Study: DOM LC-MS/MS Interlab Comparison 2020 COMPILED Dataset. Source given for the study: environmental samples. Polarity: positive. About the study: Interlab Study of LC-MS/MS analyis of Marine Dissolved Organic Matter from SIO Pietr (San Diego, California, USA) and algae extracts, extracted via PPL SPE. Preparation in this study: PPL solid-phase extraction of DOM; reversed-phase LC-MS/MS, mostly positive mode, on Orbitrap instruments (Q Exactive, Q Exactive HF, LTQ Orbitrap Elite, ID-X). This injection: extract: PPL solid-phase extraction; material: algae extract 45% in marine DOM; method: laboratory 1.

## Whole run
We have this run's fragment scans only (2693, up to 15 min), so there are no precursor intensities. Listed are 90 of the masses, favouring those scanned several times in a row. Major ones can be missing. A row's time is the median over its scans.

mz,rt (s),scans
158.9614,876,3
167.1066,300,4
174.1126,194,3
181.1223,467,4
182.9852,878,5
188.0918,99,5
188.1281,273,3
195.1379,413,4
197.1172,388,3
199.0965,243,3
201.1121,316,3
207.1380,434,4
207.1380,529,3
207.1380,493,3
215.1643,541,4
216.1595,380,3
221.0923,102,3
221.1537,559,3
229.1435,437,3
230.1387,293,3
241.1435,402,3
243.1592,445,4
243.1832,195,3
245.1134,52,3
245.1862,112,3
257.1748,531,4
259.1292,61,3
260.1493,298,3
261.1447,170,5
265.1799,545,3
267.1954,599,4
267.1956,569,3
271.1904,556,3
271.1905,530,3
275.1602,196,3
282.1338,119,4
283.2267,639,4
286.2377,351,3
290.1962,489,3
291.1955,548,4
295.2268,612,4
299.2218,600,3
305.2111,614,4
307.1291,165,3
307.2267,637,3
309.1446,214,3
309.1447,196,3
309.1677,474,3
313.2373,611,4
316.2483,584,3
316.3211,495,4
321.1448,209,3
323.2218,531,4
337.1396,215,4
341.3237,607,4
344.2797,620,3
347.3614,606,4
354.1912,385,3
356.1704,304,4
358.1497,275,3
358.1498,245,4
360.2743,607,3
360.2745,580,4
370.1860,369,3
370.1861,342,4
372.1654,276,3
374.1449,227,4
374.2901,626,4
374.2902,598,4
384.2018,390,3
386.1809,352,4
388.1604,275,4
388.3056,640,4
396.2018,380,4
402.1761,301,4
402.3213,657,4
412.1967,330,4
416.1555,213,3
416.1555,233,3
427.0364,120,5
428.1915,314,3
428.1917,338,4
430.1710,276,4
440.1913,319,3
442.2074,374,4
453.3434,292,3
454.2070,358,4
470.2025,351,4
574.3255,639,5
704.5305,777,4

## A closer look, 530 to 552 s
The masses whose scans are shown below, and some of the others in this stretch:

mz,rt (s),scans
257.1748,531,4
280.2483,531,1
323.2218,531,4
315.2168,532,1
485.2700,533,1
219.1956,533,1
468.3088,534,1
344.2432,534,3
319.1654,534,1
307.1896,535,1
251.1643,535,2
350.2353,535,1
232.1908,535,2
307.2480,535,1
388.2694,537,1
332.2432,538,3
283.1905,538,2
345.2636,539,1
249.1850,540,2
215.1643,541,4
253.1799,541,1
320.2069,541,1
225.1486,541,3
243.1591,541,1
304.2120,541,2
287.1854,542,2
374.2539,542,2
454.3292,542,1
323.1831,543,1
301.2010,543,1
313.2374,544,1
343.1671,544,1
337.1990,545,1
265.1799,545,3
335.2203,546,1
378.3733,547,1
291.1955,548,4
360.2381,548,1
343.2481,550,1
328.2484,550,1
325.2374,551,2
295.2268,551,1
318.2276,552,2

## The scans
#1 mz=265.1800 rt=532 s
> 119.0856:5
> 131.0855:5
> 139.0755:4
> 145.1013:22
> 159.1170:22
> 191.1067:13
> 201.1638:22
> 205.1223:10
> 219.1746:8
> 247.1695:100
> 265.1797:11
Composition C16H25O3+; not identified further. Estimated probability 1.00.
Peak formulas, by exact mass:
  m/z 119.0856 C9H11+
  m/z 131.0855 C10H11+
  m/z 139.0755 C8H11O2+
  m/z 145.1013 C11H13+
  m/z 159.1170 C12H15+
  m/z 191.1067 C12H15O2+
  m/z 201.1638 C15H21+
  m/z 205.1223 C13H17O2+
  m/z 219.1746 C15H23O+
  m/z 247.1695 C16H23O2+
  m/z 265.1797 C16H25O3+ precursor

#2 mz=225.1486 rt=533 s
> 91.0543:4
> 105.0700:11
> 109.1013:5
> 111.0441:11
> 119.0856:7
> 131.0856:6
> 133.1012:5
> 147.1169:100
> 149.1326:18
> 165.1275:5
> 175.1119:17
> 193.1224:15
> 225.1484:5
Composition C13H21O3+; not identified further. Estimated probability 1.00.
Peak formulas, by exact mass:
  m/z 91.0543 C7H7+
  m/z 105.0700 C8H9+
  m/z 109.1013 C8H13+
  m/z 111.0441 C6H7O2+
  m/z 119.0856 C9H11+
  m/z 131.0856 C10H11+
  m/z 133.1012 C10H13+
  m/z 147.1169 C11H15+
  m/z 149.1326 C11H17+
  m/z 165.1275 C11H17O+
  m/z 175.1119 C12H15O+
  m/z 193.1224 C12H17O2+
  m/z 225.1484 C13H21O3+ precursor

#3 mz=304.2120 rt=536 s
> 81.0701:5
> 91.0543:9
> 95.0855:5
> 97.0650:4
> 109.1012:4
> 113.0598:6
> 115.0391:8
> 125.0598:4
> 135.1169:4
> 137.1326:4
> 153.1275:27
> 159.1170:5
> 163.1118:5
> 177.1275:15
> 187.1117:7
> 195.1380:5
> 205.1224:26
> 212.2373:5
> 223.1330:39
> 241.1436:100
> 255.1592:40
Composition C15H30NO5+; not identified further. Estimated probability 1.00.
Peak formulas, by exact mass:
  m/z 81.0701 C6H9+
  m/z 91.0543 C7H7+
  m/z 95.0855 C7H11+
  m/z 97.0650 C6H9O+
  m/z 109.1012 C8H13+
  m/z 113.0598 C6H9O2+
  m/z 115.0391 C5H7O3+
  m/z 125.0598 C7H9O2+
  m/z 135.1169 C10H15+
  m/z 137.1326 C10H17+
  m/z 153.1275 C10H17O+
  m/z 159.1170 C12H15+
  m/z 163.1118 C11H15O+
  m/z 177.1275 C12H17O+
  m/z 187.1117 C13H15O+
  m/z 195.1380 C12H19O2+
  m/z 205.1224 C13H17O2+
  m/z 223.1330 C13H19O3+
  m/z 241.1436 C13H21O4+
  m/z 255.1592 C14H23O4+

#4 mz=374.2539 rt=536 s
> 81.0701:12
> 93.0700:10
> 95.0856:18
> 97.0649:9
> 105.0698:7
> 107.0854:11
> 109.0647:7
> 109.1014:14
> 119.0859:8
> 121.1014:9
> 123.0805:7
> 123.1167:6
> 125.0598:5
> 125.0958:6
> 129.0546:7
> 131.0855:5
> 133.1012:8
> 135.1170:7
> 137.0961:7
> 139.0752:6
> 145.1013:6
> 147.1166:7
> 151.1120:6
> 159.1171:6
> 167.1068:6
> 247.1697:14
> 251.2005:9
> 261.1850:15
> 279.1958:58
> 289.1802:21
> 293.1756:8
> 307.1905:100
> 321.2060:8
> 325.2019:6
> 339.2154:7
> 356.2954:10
Likely formula C19H32O6 ([M+NH4]+, ion C19H36NO6+). Estimated probability 0.96.
Peak formulas, by exact mass:
  m/z 81.0701 C6H9+
  m/z 93.0700 C7H9+
  m/z 95.0856 C7H11+
  m/z 97.0649 C6H9O+
  m/z 105.0698 C8H9+
  m/z 107.0854 C8H11+
  m/z 109.0647 C7H9O+
  m/z 109.1014 C8H13+
  m/z 119.0859 C9H11+
  m/z 123.0805 C8H11O+
  m/z 123.1167 C9H15+
  m/z 125.0598 C7H9O2+
  m/z 125.0958 C8H13O+
  m/z 129.0546 C6H9O3+
  m/z 131.0855 C10H11+
  m/z 133.1012 C10H13+
  m/z 135.1170 C10H15+
  m/z 137.0961 C9H13O+
  m/z 139.0752 C8H11O2+
  m/z 145.1013 C11H13+
  m/z 147.1166 C11H15+
  m/z 151.1120 C10H15O+
  m/z 159.1171 C12H15+
  m/z 167.1068 C10H15O2+
  m/z 247.1697 C16H23O2+
  m/z 251.2005 C16H27O2+
  m/z 261.1850 C17H25O2+
  m/z 279.1958 C17H27O3+
  m/z 289.1802 C18H25O3+
  m/z 293.1756 C17H25O4+
  m/z 307.1905 C18H27O4+
  m/z 321.2060 C19H29O4+
  m/z 325.2019 C18H29O5+

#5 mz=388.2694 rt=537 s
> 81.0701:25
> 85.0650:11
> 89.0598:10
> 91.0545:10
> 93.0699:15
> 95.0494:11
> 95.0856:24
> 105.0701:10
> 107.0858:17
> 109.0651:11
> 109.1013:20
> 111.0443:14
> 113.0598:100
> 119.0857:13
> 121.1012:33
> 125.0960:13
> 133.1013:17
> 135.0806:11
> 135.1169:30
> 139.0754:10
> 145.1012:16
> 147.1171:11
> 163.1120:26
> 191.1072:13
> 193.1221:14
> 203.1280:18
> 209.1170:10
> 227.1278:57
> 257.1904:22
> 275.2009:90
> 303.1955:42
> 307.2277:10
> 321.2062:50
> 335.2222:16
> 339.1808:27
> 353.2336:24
Likely formula C20H34O6 ([M+NH4]+, ion C20H38NO6+). Estimated probability 0.97.
Peak formulas, by exact mass:
  m/z 81.0701 C6H9+
  m/z 85.0650 C5H9O+
  m/z 89.0598 C4H9O2+
  m/z 91.0545 C7H7+
  m/z 93.0699 C7H9+
  m/z 95.0494 C6H7O+
  m/z 95.0856 C7H11+
  m/z 105.0701 C8H9+
  m/z 107.0858 C8H11+
  m/z 109.0651 C7H9O+
  m/z 109.1013 C8H13+
  m/z 111.0443 C6H7O2+
  m/z 113.0598 C6H9O2+
  m/z 119.0857 C9H11+
  m/z 125.0960 C8H13O+
  m/z 133.1013 C10H13+
  m/z 135.0806 C9H11O+
  m/z 135.1169 C10H15+
  m/z 139.0754 C8H11O2+
  m/z 145.1012 C11H13+
  m/z 147.1171 C11H15+
  m/z 163.1120 C11H15O+
  m/z 191.1072 C12H15O2+
  m/z 193.1221 C12H17O2+
  m/z 203.1280 C10H19O4+
  m/z 209.1170 C12H17O3+
  m/z 227.1278 C12H19O4+
  m/z 257.1904 C18H25O+
  m/z 275.2009 C18H27O2+
  m/z 303.1955 C19H27O3+
  m/z 307.2277 C19H31O3+
  m/z 321.2062 C19H29O4+
  m/z 335.2222 C20H31O4+
  m/z 353.2336 C20H33O5+

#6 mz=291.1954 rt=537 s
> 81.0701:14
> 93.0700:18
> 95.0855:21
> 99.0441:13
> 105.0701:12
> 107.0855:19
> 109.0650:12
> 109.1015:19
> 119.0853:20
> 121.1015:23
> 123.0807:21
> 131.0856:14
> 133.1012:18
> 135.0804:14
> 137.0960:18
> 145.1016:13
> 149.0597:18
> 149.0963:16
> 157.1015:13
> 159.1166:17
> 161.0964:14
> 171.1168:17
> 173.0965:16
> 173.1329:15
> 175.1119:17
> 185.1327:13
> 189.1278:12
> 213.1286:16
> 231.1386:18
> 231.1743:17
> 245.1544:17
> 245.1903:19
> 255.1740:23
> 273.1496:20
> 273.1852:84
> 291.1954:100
Composition C18H27O3+; not identified further. Estimated probability 1.00.
Peak formulas, by exact mass:
  m/z 81.0701 C6H9+
  m/z 93.0700 C7H9+
  m/z 95.0855 C7H11+
  m/z 99.0441 C5H7O2+
  m/z 105.0701 C8H9+
  m/z 107.0855 C8H11+
  m/z 109.0650 C7H9O+
  m/z 109.1015 C8H13+
  m/z 119.0853 C9H11+
  m/z 123.0807 C8H11O+
  m/z 131.0856 C10H11+
  m/z 133.1012 C10H13+
  m/z 135.0804 C9H11O+
  m/z 137.0960 C9H13O+
  m/z 145.1016 C11H13+
  m/z 149.0597 C9H9O2+
  m/z 149.0963 C10H13O+
  m/z 157.1015 C12H13+
  m/z 159.1166 C12H15+
  m/z 161.0964 C11H13O+
  m/z 171.1168 C13H15+
  m/z 173.0965 C12H13O+
  m/z 173.1329 C13H17+
  m/z 175.1119 C12H15O+
  m/z 185.1327 C14H17+
  m/z 189.1278 C13H17O+
  m/z 231.1386 C15H19O2+
  m/z 231.1743 C16H23O+
  m/z 245.1544 C16H21O2+
  m/z 245.1903 C17H25O+
  m/z 255.1740 C18H23O+
  m/z 273.1852 C18H25O2+
  m/z 291.1954 C18H27O3+ precursor

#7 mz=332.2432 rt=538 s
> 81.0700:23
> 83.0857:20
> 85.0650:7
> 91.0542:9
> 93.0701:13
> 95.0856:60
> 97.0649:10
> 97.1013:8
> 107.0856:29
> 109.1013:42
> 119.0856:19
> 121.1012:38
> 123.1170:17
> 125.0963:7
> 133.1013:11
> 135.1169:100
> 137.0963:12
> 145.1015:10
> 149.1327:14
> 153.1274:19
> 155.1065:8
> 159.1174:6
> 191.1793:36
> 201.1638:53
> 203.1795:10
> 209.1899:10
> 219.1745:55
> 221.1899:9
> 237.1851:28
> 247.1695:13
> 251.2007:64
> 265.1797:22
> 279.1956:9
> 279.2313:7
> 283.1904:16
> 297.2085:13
Likely formula C17H30O5 ([M+NH4]+, ion C17H34NO5+). Estimated probability 0.96.
Peak formulas, by exact mass:
  m/z 81.0700 C6H9+
  m/z 83.0857 C6H11+
  m/z 85.0650 C5H9O+
  m/z 91.0542 C7H7+
  m/z 93.0701 C7H9+
  m/z 95.0856 C7H11+
  m/z 97.0649 C6H9O+
  m/z 97.1013 C7H13+
  m/z 107.0856 C8H11+
  m/z 109.1013 C8H13+
  m/z 119.0856 C9H11+
  m/z 123.1170 C9H15+
  m/z 125.0963 C8H13O+
  m/z 133.1013 C10H13+
  m/z 135.1169 C10H15+
  m/z 137.0963 C9H13O+
  m/z 145.1015 C11H13+
  m/z 149.1327 C11H17+
  m/z 153.1274 C10H17O+
  m/z 155.1065 C9H15O2+
  m/z 159.1174 C12H15+
  m/z 191.1793 C14H23+
  m/z 201.1638 C15H21+
  m/z 203.1795 C15H23+
  m/z 209.1899 C14H25O+
  m/z 219.1745 C15H23O+
  m/z 221.1899 C15H25O+
  m/z 237.1851 C15H25O2+
  m/z 247.1695 C16H23O2+
  m/z 251.2007 C16H27O2+
  m/z 265.1797 C16H25O3+
  m/z 279.1956 C17H27O3+
  m/z 283.1904 C16H27O4+

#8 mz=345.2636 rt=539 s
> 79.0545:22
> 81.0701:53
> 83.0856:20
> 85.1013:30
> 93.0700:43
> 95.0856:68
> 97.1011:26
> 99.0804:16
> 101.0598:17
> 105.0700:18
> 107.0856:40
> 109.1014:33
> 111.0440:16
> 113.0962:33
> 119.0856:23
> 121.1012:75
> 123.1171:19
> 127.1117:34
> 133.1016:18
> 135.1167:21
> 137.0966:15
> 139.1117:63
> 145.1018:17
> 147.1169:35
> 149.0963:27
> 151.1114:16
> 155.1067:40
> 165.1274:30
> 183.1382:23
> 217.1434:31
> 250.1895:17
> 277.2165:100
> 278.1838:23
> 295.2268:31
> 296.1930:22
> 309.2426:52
Tentatively the lipid FA 18:1;O3 methyl ester (C19H36O5, [M+H]+). Estimated probability 0.52.
Peak formulas, by exact mass:
  m/z 79.0545 C6H7+
  m/z 81.0701 C6H9+
  m/z 83.0856 C6H11+
  m/z 85.1013 C6H13+
  m/z 93.0700 C7H9+
  m/z 95.0856 C7H11+
  m/z 97.1011 C7H13+
  m/z 99.0804 C6H11O+
  m/z 101.0598 C5H9O2+
  m/z 105.0700 C8H9+
  m/z 107.0856 C8H11+
  m/z 109.1014 C8H13+
  m/z 111.0440 C6H7O2+
  m/z 113.0962 C7H13O+
  m/z 119.0856 C9H11+
  m/z 123.1171 C9H15+
  m/z 127.1117 C8H15O+
  m/z 133.1016 C10H13+
  m/z 135.1167 C10H15+
  m/z 137.0966 C9H13O+
  m/z 139.1117 C9H15O+
  m/z 145.1018 C11H13+
  m/z 147.1169 C11H15+
  m/z 149.0963 C10H13O+
  m/z 151.1114 C10H15O+
  m/z 155.1067 C9H15O2+
  m/z 165.1274 C11H17O+
  m/z 183.1382 C11H19O2+
  m/z 217.1434 C11H21O4+
  m/z 277.2165 C18H29O2+
  m/z 295.2268 C18H31O3+
  m/z 309.2426 C19H33O3+

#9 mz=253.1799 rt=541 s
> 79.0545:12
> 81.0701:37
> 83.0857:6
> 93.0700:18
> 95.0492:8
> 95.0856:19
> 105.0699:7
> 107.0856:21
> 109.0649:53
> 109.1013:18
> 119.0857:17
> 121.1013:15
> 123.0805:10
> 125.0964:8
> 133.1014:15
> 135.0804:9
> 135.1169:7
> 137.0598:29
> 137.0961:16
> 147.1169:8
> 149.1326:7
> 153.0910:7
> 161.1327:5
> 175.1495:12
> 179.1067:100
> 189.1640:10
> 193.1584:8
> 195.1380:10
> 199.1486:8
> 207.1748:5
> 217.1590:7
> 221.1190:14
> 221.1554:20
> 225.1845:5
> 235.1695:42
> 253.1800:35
Composition C15H25O3+; not identified further. Estimated probability 1.00.
Peak formulas, by exact mass:
  m/z 79.0545 C6H7+
  m/z 81.0701 C6H9+
  m/z 83.0857 C6H11+
  m/z 93.0700 C7H9+
  m/z 95.0492 C6H7O+
  m/z 95.0856 C7H11+
  m/z 105.0699 C8H9+
  m/z 107.0856 C8H11+
  m/z 109.0649 C7H9O+
  m/z 109.1013 C8H13+
  m/z 119.0857 C9H11+
  m/z 123.0805 C8H11O+
  m/z 125.0964 C8H13O+
  m/z 133.1014 C10H13+
  m/z 135.0804 C9H11O+
  m/z 135.1169 C10H15+
  m/z 137.0598 C8H9O2+
  m/z 137.0961 C9H13O+
  m/z 147.1169 C11H15+
  m/z 149.1326 C11H17+
  m/z 153.0910 C9H13O2+
  m/z 161.1327 C12H17+
  m/z 179.1067 C11H15O2+
  m/z 189.1640 C14H21+
  m/z 193.1584 C13H21O+
  m/z 195.1380 C12H19O2+
  m/z 199.1486 C15H19+
  m/z 207.1748 C14H23O+
  m/z 217.1590 C15H21O+
  m/z 225.1845 C14H25O2+
  m/z 235.1695 C15H23O2+
  m/z 253.1800 C15H25O3+ precursor

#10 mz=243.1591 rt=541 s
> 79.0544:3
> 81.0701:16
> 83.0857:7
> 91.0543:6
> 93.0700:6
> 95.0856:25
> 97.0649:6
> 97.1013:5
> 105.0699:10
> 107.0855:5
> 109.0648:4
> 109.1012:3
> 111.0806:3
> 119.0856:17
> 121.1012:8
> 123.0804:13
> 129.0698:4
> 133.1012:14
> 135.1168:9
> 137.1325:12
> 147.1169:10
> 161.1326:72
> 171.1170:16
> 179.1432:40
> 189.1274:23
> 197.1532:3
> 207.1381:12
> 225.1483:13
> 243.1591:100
Composition C13H23O4+; not identified further. Estimated probability 1.00. Class: Fatty Acyls.
Peak formulas, by exact mass:
  m/z 79.0544 C6H7+
  m/z 81.0701 C6H9+
  m/z 83.0857 C6H11+
  m/z 91.0543 C7H7+
  m/z 93.0700 C7H9+
  m/z 95.0856 C7H11+
  m/z 97.0649 C6H9O+
  m/z 97.1013 C7H13+
  m/z 105.0699 C8H9+
  m/z 107.0855 C8H11+
  m/z 109.0648 C7H9O+
  m/z 109.1012 C8H13+
  m/z 111.0806 C7H11O+
  m/z 119.0856 C9H11+
  m/z 123.0804 C8H11O+
  m/z 129.0698 C10H9+
  m/z 133.1012 C10H13+
  m/z 135.1168 C10H15+
  m/z 137.1325 C10H17+
  m/z 147.1169 C11H15+
  m/z 161.1326 C12H17+
  m/z 171.1170 C13H15+
  m/z 179.1432 C12H19O+
  m/z 189.1274 C13H17O+
  m/z 197.1532 C12H21O2+
  m/z 207.1381 C13H19O2+
  m/z 225.1483 C13H21O3+
  m/z 243.1591 C13H23O4+ precursor

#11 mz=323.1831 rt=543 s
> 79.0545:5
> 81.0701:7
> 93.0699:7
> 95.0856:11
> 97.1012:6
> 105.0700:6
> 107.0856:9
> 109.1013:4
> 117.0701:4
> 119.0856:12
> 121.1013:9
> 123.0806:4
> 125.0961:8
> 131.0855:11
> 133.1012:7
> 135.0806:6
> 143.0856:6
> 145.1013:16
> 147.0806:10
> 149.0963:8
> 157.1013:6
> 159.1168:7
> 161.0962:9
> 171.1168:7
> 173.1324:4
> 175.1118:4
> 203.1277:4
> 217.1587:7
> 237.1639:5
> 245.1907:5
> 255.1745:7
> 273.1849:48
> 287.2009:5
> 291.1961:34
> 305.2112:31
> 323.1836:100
Likely formula C16H28O5 ([M+Na]+, ion C16H28NaO5+). Another ion of the same compound would help confirm this. Estimated probability 0.84.
Peak formulas, by exact mass:
  m/z 79.0545 C6H7+
  m/z 81.0701 C6H9+
  m/z 93.0699 C7H9+
  m/z 95.0856 C7H11+
  m/z 97.1012 C7H13+
  m/z 105.0700 C8H9+
  m/z 107.0856 C8H11+
  m/z 109.1013 C8H13+
  m/z 117.0701 C9H9+
  m/z 119.0856 C9H11+
  m/z 123.0806 C8H11O+
  m/z 125.0961 C8H13O+
  m/z 131.0855 C10H11+
  m/z 133.1012 C10H13+
  m/z 135.0806 C9H11O+
  m/z 143.0856 C11H11+
  m/z 145.1013 C11H13+
  m/z 147.0806 C10H11O+
  m/z 149.0963 C10H13O+
  m/z 157.1013 C12H13+
  m/z 159.1168 C12H15+
  m/z 161.0962 C11H13O+
  m/z 171.1168 C13H15+
  m/z 173.1324 C13H17+
  m/z 175.1118 C12H15O+
  m/z 203.1277 C10H19O4+
  m/z 217.1587 C15H21O+
  m/z 323.1836 C16H28NaO5+ precursor

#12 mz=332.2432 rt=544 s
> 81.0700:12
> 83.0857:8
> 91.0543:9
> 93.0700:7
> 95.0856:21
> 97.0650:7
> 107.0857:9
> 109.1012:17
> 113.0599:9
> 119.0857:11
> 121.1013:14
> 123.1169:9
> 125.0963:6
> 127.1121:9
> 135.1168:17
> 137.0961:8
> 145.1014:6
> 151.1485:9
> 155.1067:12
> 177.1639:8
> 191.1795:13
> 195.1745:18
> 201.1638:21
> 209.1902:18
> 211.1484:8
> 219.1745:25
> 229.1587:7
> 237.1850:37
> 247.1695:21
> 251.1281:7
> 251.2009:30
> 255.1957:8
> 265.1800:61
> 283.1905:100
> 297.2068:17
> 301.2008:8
Composition C17H34NO5+; not identified further. Estimated probability 1.00.
Peak formulas, by exact mass:
  m/z 81.0700 C6H9+
  m/z 83.0857 C6H11+
  m/z 91.0543 C7H7+
  m/z 93.0700 C7H9+
  m/z 95.0856 C7H11+
  m/z 97.0650 C6H9O+
  m/z 107.0857 C8H11+
  m/z 109.1012 C8H13+
  m/z 113.0599 C6H9O2+
  m/z 119.0857 C9H11+
  m/z 123.1169 C9H15+
  m/z 125.0963 C8H13O+
  m/z 127.1121 C8H15O+
  m/z 135.1168 C10H15+
  m/z 137.0961 C9H13O+
  m/z 145.1014 C11H13+
  m/z 151.1485 C11H19+
  m/z 155.1067 C9H15O2+
  m/z 177.1639 C13H21+
  m/z 191.1795 C14H23+
  m/z 195.1745 C13H23O+
  m/z 201.1638 C15H21+
  m/z 209.1902 C14H25O+
  m/z 219.1745 C15H23O+
  m/z 229.1587 C16H21O+
  m/z 237.1850 C15H25O2+
  m/z 247.1695 C16H23O2+
  m/z 251.2009 C16H27O2+
  m/z 255.1957 C15H27O3+
  m/z 265.1800 C16H25O3+
  m/z 283.1905 C16H27O4+
  m/z 297.2068 C17H29O4+
  m/z 301.2008 C16H29O5+

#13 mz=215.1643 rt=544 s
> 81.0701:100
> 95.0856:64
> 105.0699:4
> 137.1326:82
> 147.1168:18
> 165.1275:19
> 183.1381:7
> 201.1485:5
Likely formula C12H22O3 ([M+H]+, ion C12H23O3+). Estimated probability 0.97.
Peak formulas, by exact mass:
  m/z 81.0701 C6H9+
  m/z 95.0856 C7H11+
  m/z 105.0699 C8H9+
  m/z 137.1326 C10H17+
  m/z 147.1168 C11H15+
  m/z 165.1275 C11H17O+
  m/z 183.1381 C11H19O2+
  m/z 201.1485 C11H21O3+

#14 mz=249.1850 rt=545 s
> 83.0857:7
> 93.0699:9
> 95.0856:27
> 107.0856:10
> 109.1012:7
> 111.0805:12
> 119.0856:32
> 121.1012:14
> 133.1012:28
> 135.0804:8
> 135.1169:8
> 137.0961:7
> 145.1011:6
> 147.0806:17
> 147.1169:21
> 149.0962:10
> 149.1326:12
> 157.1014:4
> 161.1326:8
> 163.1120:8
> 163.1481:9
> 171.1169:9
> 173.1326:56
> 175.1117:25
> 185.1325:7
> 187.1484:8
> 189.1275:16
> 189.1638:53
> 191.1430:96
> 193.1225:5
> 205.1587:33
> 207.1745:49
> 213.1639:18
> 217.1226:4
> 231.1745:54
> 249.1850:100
Composition C16H25O2+; not identified further. Estimated probability 1.00.
Peak formulas, by exact mass:
  m/z 83.0857 C6H11+
  m/z 93.0699 C7H9+
  m/z 95.0856 C7H11+
  m/z 107.0856 C8H11+
  m/z 109.1012 C8H13+
  m/z 111.0805 C7H11O+
  m/z 119.0856 C9H11+
  m/z 133.1012 C10H13+
  m/z 135.0804 C9H11O+
  m/z 135.1169 C10H15+
  m/z 137.0961 C9H13O+
  m/z 145.1011 C11H13+
  m/z 147.0806 C10H11O+
  m/z 147.1169 C11H15+
  m/z 149.0962 C10H13O+
  m/z 149.1326 C11H17+
  m/z 161.1326 C12H17+
  m/z 163.1120 C11H15O+
  m/z 163.1481 C12H19+
  m/z 171.1169 C13H15+
  m/z 173.1326 C13H17+
  m/z 175.1117 C12H15O+
  m/z 185.1325 C14H17+
  m/z 187.1484 C14H19+
  m/z 189.1275 C13H17O+
  m/z 189.1638 C14H21+
  m/z 191.1430 C13H19O+
  m/z 193.1225 C12H17O2+
  m/z 205.1587 C14H21O+
  m/z 207.1745 C14H23O+
  m/z 213.1639 C16H21+
  m/z 231.1745 C16H23O+
  m/z 249.1850 C16H25O2+ precursor

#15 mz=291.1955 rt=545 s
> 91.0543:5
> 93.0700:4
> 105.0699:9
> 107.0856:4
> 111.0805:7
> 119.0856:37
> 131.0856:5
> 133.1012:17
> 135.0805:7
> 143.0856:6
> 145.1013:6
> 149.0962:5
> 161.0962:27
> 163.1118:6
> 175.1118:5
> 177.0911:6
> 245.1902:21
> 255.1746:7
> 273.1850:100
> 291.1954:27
Level 3: related to the [M+H]+ ion of 4-hydroxy-2,6,9,9-tetramethylcycloundeca-2,6,10-trien-1-one, CC1=CCC(C)(C)C=CC(=O)C(C)=CC(O)C1, with +C3H4O (+56.0262 Da). So [M+H]+ of C18H26O3. Treat the relationship as a lead only.
Peak formulas, by exact mass:
  m/z 91.0543 C7H7+
  m/z 93.0700 C7H9+
  m/z 105.0699 C8H9+
  m/z 107.0856 C8H11+
  m/z 119.0856 C9H11+
  m/z 131.0856 C10H11+
  m/z 133.1012 C10H13+
  m/z 135.0805 C9H11O+
  m/z 143.0856 C11H11+
  m/z 145.1013 C11H13+
  m/z 149.0962 C10H13O+
  m/z 161.0962 C11H13O+
  m/z 163.1118 C11H15O+
  m/z 175.1118 C12H15O+
  m/z 177.0911 C11H13O2+
  m/z 245.1902 C17H25O+
  m/z 255.1746 C18H23O+
  m/z 273.1850 C18H25O2+
  m/z 291.1954 C18H27O3+ precursor

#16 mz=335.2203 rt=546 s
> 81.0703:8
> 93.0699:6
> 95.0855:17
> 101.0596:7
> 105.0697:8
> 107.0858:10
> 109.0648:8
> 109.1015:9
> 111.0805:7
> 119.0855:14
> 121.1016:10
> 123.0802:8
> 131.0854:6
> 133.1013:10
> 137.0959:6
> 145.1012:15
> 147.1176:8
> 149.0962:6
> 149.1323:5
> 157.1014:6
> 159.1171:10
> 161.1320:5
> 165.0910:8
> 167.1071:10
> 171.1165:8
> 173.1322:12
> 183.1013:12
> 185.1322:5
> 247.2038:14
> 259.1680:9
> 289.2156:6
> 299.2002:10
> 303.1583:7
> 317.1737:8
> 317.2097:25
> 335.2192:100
Best ion formula, uncertain: C18H32NaO4+. Another ion of the same compound would help confirm this. Estimated probability 0.61.
Peak formulas, by exact mass:
  m/z 81.0703 C6H9+
  m/z 93.0699 C7H9+
  m/z 95.0855 C7H11+
  m/z 101.0596 C5H9O2+
  m/z 105.0697 C8H9+
  m/z 107.0858 C8H11+
  m/z 109.0648 C7H9O+
  m/z 109.1015 C8H13+
  m/z 111.0805 C7H11O+
  m/z 119.0855 C9H11+
  m/z 123.0802 C8H11O+
  m/z 131.0854 C10H11+
  m/z 133.1013 C10H13+
  m/z 137.0959 C9H13O+
  m/z 145.1012 C11H13+
  m/z 147.1176 C11H15+
  m/z 149.0962 C10H13O+
  m/z 149.1323 C11H17+
  m/z 157.1014 C12H13+
  m/z 159.1171 C12H15+
  m/z 161.1320 C12H17+
  m/z 165.0910 C10H13O2+
  m/z 167.1071 C10H15O2+
  m/z 171.1165 C13H15+
  m/z 173.1322 C13H17+
  m/z 183.1013 C10H15O3+
  m/z 247.2038 C15H28NaO+
  m/z 259.1680 C15H24NaO2+
  m/z 317.2097 C18H30NaO3+
  m/z 335.2192 C18H32NaO4+ precursor

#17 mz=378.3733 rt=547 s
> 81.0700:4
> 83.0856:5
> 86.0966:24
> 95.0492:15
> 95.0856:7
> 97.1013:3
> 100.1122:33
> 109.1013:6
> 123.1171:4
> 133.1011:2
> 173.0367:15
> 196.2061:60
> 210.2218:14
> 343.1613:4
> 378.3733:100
Best ion formula, uncertain: C25H48NO+. Estimated probability 0.90.
Peak formulas, by exact mass:
  m/z 81.0700 C6H9+
  m/z 83.0856 C6H11+
  m/z 86.0966 C5H12N+
  m/z 95.0492 C6H7O+
  m/z 95.0856 C7H11+
  m/z 97.1013 C7H13+
  m/z 100.1122 C6H14N+
  m/z 109.1013 C8H13+
  m/z 123.1171 C9H15+
  m/z 133.1011 C10H13+
  m/z 196.2061 C13H26N+
  m/z 210.2218 C14H28N+
  m/z 378.3733 C25H48NO+ precursor

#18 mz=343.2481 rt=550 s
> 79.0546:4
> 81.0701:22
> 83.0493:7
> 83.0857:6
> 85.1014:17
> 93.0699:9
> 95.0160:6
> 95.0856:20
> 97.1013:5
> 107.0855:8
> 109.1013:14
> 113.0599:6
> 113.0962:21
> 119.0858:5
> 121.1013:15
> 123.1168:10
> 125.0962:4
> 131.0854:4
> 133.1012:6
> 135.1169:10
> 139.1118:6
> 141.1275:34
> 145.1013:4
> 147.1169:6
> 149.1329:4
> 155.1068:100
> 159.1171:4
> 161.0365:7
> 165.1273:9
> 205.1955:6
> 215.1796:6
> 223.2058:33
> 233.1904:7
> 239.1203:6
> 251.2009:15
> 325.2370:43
Tentatively the lipid MG 16:2;O (C19H34O5, [M+H]+). Estimated probability 0.55.
Peak formulas, by exact mass:
  m/z 79.0546 C6H7+
  m/z 81.0701 C6H9+
  m/z 83.0493 C5H7O+
  m/z 83.0857 C6H11+
  m/z 85.1014 C6H13+
  m/z 93.0699 C7H9+
  m/z 95.0856 C7H11+
  m/z 97.1013 C7H13+
  m/z 107.0855 C8H11+
  m/z 109.1013 C8H13+
  m/z 113.0599 C6H9O2+
  m/z 113.0962 C7H13O+
  m/z 119.0858 C9H11+
  m/z 123.1168 C9H15+
  m/z 125.0962 C8H13O+
  m/z 131.0854 C10H11+
  m/z 133.1012 C10H13+
  m/z 135.1169 C10H15+
  m/z 139.1118 C9H15O+
  m/z 141.1275 C9H17O+
  m/z 145.1013 C11H13+
  m/z 147.1169 C11H15+
  m/z 149.1329 C11H17+
  m/z 155.1068 C9H15O2+
  m/z 159.1171 C12H15+
  m/z 165.1273 C11H17O+
  m/z 205.1955 C15H25+
  m/z 215.1796 C16H23+
  m/z 223.2058 C15H27O+
  m/z 233.1904 C16H25O+
  m/z 251.2009 C16H27O2+
  m/z 325.2370 C19H33O4+

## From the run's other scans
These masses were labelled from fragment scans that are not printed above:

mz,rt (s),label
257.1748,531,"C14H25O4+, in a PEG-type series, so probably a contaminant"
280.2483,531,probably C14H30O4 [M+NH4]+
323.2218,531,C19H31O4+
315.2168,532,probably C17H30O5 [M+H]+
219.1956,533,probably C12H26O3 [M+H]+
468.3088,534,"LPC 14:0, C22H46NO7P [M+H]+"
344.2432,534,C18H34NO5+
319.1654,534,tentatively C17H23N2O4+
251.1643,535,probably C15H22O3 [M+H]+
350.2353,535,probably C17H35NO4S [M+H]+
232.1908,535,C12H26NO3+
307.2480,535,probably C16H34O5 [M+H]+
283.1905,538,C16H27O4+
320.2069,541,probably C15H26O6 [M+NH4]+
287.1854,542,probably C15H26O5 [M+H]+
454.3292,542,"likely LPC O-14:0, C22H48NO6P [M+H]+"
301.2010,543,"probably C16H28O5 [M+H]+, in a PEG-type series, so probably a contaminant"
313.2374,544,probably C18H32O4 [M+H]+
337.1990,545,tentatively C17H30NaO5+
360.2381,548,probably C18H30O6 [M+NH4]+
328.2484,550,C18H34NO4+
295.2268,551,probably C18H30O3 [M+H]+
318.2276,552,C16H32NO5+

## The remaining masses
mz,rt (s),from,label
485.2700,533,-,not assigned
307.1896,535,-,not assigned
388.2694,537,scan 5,probably C20H34O6 [M+NH4]+
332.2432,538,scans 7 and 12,probably C17H30O5 [M+NH4]+
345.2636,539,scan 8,"tentatively FA 18:1;O3 methyl ester, C19H36O5 [M+H]+"
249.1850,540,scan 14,C16H25O2+
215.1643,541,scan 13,probably C12H22O3 [M+H]+
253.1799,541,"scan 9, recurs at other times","C15H25O3+ (perhaps background, or a peak's tail)"
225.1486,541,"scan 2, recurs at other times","C13H21O3+ (perhaps background, or a peak's tail)"
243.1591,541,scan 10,C13H23O4+
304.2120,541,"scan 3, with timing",probably [M+NH4]+ of the molecule that gives 287.1854 (C15H26O5)
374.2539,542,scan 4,probably C19H32O6 [M+NH4]+
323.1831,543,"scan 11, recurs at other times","probably C16H28O5 [M+Na]+ (perhaps background, or a peak's tail)"
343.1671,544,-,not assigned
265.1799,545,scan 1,C16H25O3+
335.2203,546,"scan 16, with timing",probably [M+Na]+ of the molecule that gives 313.2374 (C18H32O4)
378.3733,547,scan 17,tentatively C25H48NO+
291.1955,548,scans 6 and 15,probably C18H26O3 [M+H]+
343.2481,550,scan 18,"tentatively MG 16:2;O, C19H34O5 [M+H]+"
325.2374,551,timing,probably [M+H-H2O]+ of the molecule that gives 343.2481 (tentatively MG 16:2;O)

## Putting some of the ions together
- At 542 s, 2 masses probably come from one molecule, C15H26O5: 287.1854 [M+H]+ and 304.2120 [M+NH4]+.
- At 544 s, 2 masses probably come from one molecule, C18H32O4: 313.2374 [M+H]+ and 335.2203 [M+Na]+.
- At 550 s, 2 masses probably come from one molecule, tentatively MG 16:2;O (C19H34O5): 343.2481 [M+H]+ and 325.2374 [M+H-H2O]+.